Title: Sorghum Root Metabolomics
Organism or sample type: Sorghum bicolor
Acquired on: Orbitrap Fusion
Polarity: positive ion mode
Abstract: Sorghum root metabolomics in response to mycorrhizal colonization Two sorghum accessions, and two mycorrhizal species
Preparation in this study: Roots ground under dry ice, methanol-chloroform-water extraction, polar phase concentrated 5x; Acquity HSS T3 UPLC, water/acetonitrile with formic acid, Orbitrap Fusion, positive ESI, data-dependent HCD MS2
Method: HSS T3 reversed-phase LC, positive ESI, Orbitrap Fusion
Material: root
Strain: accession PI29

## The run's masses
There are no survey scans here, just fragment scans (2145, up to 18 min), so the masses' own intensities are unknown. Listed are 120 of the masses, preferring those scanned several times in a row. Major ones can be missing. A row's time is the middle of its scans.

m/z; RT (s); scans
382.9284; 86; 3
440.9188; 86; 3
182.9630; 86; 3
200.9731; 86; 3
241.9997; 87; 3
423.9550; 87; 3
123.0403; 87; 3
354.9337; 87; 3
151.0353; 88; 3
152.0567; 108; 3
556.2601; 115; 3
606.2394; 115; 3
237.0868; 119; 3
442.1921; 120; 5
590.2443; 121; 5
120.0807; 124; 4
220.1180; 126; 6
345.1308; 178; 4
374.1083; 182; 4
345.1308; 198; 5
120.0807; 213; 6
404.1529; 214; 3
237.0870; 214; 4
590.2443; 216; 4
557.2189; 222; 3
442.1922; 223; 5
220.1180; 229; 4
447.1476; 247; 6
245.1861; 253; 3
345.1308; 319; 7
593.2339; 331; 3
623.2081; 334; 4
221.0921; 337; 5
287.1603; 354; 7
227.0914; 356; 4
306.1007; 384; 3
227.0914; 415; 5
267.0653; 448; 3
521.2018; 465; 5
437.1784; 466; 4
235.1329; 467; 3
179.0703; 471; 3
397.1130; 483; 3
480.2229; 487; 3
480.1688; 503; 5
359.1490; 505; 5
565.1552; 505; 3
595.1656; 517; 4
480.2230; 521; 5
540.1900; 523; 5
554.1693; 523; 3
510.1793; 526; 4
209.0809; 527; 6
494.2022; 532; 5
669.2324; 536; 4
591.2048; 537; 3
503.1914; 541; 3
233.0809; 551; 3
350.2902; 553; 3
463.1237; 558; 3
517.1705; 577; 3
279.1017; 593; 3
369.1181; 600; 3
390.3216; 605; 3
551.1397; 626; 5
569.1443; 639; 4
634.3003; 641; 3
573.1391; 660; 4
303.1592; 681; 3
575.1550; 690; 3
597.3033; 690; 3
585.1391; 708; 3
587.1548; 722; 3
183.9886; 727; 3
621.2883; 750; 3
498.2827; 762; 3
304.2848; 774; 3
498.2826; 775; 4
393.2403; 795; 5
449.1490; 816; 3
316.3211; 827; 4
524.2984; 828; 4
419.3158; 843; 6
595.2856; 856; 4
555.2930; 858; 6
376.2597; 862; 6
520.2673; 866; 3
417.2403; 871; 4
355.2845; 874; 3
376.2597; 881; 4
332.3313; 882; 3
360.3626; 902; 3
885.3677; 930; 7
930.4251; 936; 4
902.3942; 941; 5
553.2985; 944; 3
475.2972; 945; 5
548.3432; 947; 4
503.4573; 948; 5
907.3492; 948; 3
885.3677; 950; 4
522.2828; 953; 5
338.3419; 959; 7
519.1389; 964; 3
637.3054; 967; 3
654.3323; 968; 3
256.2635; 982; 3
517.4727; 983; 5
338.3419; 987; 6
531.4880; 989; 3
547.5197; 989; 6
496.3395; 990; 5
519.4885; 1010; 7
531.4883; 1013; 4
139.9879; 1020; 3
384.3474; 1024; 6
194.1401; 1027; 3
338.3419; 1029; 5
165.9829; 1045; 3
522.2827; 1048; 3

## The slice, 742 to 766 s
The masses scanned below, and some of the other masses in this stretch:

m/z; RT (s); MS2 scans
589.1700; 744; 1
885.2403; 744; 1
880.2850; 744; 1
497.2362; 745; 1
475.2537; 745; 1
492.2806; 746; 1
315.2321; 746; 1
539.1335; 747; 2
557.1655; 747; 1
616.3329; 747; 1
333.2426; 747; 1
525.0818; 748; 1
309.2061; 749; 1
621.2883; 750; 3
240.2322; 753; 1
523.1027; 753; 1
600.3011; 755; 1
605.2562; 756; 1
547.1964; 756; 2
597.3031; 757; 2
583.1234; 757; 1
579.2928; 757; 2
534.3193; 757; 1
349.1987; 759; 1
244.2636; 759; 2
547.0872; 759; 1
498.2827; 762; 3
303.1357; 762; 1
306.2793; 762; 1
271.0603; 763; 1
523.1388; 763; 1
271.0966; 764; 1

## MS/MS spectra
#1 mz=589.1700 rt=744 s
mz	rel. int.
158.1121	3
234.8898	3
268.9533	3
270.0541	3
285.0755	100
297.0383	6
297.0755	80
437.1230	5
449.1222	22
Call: Ion formula probably C32H29O11+. This ion alone may not settle the call. Estimated probability 0.68.

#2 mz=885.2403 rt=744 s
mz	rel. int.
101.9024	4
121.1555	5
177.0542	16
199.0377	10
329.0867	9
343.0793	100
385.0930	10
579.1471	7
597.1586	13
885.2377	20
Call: COc1cc(C=CC(=O)OCC2OC(COC(C)=O)(OC3OC(COC(C)=O)C(OC(C)=O)C(O)C3OC(C)=O)C(OC(=O)C=Cc3ccc(O)c(OC)c3)C2O)ccc1O or a close isomer (C40H46O21, [M+Na]+). Estimated probability 0.96.
Candidates for C40H46O21 [M+Na]+, with the chance of each:
- COc1cc(C=CC(=O)OCC2OC(COC(C)=O)(OC3OC(COC(C)=O)C(OC(C)=O)C(O)C3OC(C)=O)C(OC(=O)C=Cc3ccc(O)c(OC)c3)C2O)ccc1O (17%)
- COc1cc(C=CC(=O)OCC2OC(COC(C)=O)(OC3OC(COC(C)=O)C(O)C(OC(C)=O)C3OC(C)=O)C(OC(=O)C=Cc3ccc(O)c(OC)c3)C2O)ccc1O (10%)
- COc1cc(C=CC(=O)OCC2OC(COC(C)=O)(OC3OC(COC(C)=O)C(OC(C)=O)C(OC(C)=O)C3O)C(OC(=O)C=Cc3ccc(O)c(OC)c3)C2O)ccc1O (6%)
- COc1cc(C=CC(=O)OCC2OC(CO)(OC3OC(COC(C)=O)C(OC(C)=O)C(O)C3OC(C)=O)C(OC(=O)C=Cc3ccc(OC(C)=O)c(OC)c3)C2O)ccc1O (in silico) (4%)
- something else (63%)

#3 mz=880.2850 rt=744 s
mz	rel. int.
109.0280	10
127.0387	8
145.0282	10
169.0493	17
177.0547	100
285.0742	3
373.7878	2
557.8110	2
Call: Elutes with scan 2, and together they fit one molecule, C40H46O21, as [M+Na]+ there and [M+NH4]+ here. From this scan alone: [M+NH4]+ of C40H46O21; a weak lead is COc1cc(C=CC(=O)OCC2OC(COC(C)=O)(OC3OC(COC(C)=O)C(O)C(OC(C)=O)C3OC(C)=O)C(OC(=O)C=Cc3ccc(O)c(OC)c3)C2O)ccc1O or something close to it. Estimated probability 0.53.

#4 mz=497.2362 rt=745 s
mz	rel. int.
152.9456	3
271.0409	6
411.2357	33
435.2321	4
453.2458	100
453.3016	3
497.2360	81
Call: Mass differences fit CO2 to 453.2458. Ion formula probably C23H38NaO10+. This ion alone may not settle the call.

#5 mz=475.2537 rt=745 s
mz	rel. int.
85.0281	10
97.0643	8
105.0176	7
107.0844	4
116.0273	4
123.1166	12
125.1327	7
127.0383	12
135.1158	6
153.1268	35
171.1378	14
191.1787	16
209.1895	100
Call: Ion formula probably C23H39O10+. Estimated probability 0.75.

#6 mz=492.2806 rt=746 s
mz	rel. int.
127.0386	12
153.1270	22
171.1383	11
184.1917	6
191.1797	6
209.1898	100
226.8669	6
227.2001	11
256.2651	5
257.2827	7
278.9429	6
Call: Ion formula probably C23H42NO10+. This ion alone may not settle the call. Estimated probability 0.74.

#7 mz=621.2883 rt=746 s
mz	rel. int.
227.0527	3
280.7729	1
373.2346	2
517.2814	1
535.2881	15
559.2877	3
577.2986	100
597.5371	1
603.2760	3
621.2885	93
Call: Ion C30H46NaO12+, likely [M+Na]+ of C30H46O12; structure open.

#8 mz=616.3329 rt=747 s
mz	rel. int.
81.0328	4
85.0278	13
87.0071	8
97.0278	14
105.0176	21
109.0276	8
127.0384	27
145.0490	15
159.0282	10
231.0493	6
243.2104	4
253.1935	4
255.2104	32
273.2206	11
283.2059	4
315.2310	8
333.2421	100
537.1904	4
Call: Comes out with scan 7, and together they fit one molecule, C30H46O12, as [M+Na]+ there and [M+NH4]+ here. The ion is then C30H50NO12+.

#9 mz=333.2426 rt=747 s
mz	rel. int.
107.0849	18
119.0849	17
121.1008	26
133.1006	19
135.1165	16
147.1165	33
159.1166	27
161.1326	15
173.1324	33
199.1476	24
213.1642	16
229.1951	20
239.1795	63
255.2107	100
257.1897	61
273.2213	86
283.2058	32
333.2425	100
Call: Mass differences fit C2H4O2 to 273.2213. Ion C21H33O3+, likely [M+H]+ of C21H32O3; structure open. Estimated probability 0.82.
Candidates for C21H32O3 [M+H]+, with the chance of each:
- COC(=O)C1(C)CCCC2(C)C1CCC13CC(C)(CCC12)CC3=O (6%)
- COC(=O)C1(C)CCCC2(C)C3CCC4CC3(CCC12)CC41CO1 (4%)
- something else (90%)

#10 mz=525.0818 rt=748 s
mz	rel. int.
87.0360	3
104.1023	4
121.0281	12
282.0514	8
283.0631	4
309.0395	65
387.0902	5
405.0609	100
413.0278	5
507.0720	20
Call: Composition C29H17O10+; not identified further.

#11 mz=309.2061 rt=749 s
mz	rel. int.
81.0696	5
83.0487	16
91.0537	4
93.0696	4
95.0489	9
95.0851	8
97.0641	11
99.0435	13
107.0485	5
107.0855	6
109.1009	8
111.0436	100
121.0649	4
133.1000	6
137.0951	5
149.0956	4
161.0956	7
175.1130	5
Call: Composition C18H29O4+; not identified further. Estimated probability 0.99.

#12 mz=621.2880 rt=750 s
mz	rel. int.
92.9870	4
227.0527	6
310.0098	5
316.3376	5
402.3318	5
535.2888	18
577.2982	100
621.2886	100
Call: Ion C30H46NaO12+, likely [M+Na]+ of C30H46O12; structure open. Estimated probability 0.94.

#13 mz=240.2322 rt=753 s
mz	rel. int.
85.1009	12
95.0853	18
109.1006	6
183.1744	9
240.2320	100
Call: Composition C15H30NO+; not identified further. Estimated probability 0.99.

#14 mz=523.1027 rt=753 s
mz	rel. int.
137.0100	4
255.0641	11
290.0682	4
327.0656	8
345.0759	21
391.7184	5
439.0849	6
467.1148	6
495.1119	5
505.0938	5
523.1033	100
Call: Ion formula probably C30H19O9+. This scan alone may not settle the call.

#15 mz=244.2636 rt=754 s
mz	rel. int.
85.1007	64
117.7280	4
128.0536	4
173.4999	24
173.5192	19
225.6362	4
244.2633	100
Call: Composition C15H34NO+; not identified further. This scan alone may not settle the call. Estimated probability 0.93.

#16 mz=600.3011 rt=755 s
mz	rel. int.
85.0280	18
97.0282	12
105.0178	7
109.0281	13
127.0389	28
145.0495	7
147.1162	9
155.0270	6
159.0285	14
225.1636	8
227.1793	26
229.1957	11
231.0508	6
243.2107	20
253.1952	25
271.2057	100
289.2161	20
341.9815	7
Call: Ion C29H46NO12+, likely [M+NH4]+ of C29H42O12; structure open. Estimated probability 0.95.

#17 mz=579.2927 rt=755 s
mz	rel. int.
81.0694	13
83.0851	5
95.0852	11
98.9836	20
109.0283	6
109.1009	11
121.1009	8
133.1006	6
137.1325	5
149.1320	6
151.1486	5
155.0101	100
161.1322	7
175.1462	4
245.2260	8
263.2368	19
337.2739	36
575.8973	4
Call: Ion formula probably C27H48O11P+. Estimated probability 0.81.

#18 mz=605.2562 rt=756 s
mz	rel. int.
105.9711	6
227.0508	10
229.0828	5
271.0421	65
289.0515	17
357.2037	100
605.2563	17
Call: Comes out with scan 16, and together they fit one molecule, C29H42O12, as [M+NH4]+ there and [M+Na]+ here. That would make the ion C29H42NaO12+.

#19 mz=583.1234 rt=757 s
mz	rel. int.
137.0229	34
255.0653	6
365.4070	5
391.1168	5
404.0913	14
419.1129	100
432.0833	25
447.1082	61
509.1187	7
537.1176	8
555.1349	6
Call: Ion formula probably C32H23O11+.

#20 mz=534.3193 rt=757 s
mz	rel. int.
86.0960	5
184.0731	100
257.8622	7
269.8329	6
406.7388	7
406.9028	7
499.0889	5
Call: Tentatively the lipid PC 18:2 (C26H48NO8P, [M+H]+). Estimated probability 0.63.

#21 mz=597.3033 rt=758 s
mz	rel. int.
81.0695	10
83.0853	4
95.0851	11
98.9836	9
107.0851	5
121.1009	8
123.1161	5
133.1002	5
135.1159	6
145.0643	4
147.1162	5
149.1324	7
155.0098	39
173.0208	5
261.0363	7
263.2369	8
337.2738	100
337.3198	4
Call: Composition C27H50O12P+; not identified further.

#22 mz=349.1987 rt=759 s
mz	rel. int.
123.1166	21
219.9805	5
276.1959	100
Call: Composition C18H30NaO5+; not identified further. This ion alone may not settle the call.

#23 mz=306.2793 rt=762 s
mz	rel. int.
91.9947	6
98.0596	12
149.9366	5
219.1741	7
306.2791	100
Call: Ion C20H36NO+, likely [M+H]+ of C20H35NO; structure open. Estimated probability 0.71.

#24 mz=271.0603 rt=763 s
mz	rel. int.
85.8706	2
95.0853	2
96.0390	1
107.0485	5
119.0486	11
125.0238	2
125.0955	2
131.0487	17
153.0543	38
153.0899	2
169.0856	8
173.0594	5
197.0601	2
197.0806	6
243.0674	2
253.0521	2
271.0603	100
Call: Ion formula probably C15H11O5+.

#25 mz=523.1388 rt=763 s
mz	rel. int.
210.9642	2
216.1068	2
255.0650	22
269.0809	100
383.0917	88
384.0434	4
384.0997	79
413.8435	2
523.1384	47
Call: Ion formula probably C31H23O8+.

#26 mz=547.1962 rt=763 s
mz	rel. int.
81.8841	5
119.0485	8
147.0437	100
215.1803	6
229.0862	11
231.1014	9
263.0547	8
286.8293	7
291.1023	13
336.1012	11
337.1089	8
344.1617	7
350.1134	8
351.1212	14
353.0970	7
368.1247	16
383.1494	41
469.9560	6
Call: Ion C31H31O9+, likely [M+H]+ of C31H30O9; structure open. Estimated probability 0.71.

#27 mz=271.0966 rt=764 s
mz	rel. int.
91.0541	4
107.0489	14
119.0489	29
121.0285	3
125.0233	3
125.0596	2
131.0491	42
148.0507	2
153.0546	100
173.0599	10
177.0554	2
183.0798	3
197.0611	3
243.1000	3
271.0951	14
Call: Ion C16H15O4+, likely [M+H]+ of C16H14O4; structure open. Estimated probability 0.96. Likely class: Isoflavonoids.

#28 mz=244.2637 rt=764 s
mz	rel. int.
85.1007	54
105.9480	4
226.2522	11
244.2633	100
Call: Mass differences fit H2O to 226.2522. Ion C15H34NO+, likely [M+H]+ of C15H33NO; structure open. Estimated probability 0.79.
Candidates for C15H33NO [M+H]+, with the chance of each:
- 2-(ethylamino)tridecan-1-ol, CCCCCCCCCCCC(CO)NCC (26%)
- something else (74%)

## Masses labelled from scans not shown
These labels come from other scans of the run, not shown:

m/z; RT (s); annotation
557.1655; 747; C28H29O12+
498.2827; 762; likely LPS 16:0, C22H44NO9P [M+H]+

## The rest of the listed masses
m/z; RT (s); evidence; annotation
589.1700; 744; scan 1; tentatively C32H29O11+
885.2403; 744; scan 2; COc1cc(C=CC(=O)OCC2OC(COC(C)=O)(OC3OC(COC(C)=O)C(OC(C)=O)C(O)C3OC(C)=O)C(OC(=O)C=Cc3ccc(O)c(OC)c3)C2O)ccc1O or an isomer, C40H46O21 [M+Na]+
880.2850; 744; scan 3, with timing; tentatively COc1cc(C=CC(=O)OCC2OC(COC(C)=O)(OC3OC(COC(C)=O)C(O)C(OC(C)=O)C3OC(C)=O)C(OC(=O)C=Cc3ccc(O)c(OC)c3)C2O)ccc1O or an isomer, C40H46O21 [M+NH4]+, though it may just be [M+NH4]+ of the molecule that gives 885.2403 (C40H46O21)
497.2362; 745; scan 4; tentatively C23H38NaO10+
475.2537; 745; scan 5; tentatively C23H39O10+
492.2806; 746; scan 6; tentatively C23H42NO10+
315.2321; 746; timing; probably [M+H-H2O]+ of the molecule that gives 333.2426 (C21H32O3)
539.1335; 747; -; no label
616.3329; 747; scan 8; probably C30H46O12 [M+NH4]+
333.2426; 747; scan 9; probably C21H32O3 [M+H]+
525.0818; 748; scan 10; probably C29H17O10+
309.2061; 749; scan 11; C18H29O4+
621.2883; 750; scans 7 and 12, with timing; probably [M+Na]+ of the molecule that gives 616.3329 (C30H46O12)
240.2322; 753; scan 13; C15H30NO+
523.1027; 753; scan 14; tentatively C30H19O9+
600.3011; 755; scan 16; probably C29H42O12 [M+NH4]+
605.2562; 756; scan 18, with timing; probably [M+Na]+ of the molecule that gives 600.3011 (C29H42O12)
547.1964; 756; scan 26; probably C31H30O9 [M+H]+
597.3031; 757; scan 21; probably C27H50O12P+
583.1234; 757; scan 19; tentatively C32H23O11+
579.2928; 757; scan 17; tentatively C27H48O11P+
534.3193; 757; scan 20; tentatively PC 18:2, C26H48NO8P [M+H]+
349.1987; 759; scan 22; probably C18H30NaO5+
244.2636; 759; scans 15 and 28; probably C15H33NO [M+H]+
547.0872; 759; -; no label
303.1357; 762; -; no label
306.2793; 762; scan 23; probably C20H35NO [M+H]+
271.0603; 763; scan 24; tentatively C15H11O5+
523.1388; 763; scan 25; tentatively C31H23O8+
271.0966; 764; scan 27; probably C16H14O4 [M+H]+

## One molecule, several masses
- At 747 s, 2 masses probably come from one molecule, C30H46O12: 616.3329 [M+NH4]+ and 621.2883 [M+Na]+.
- At 747 s, 2 masses probably come from one molecule, C21H32O3: 333.2426 [M+H]+ and 315.2321 [M+H-H2O]+.
- At 755 s, 2 masses probably come from one molecule, C29H42O12: 600.3011 [M+NH4]+ and 605.2562 [M+Na]+.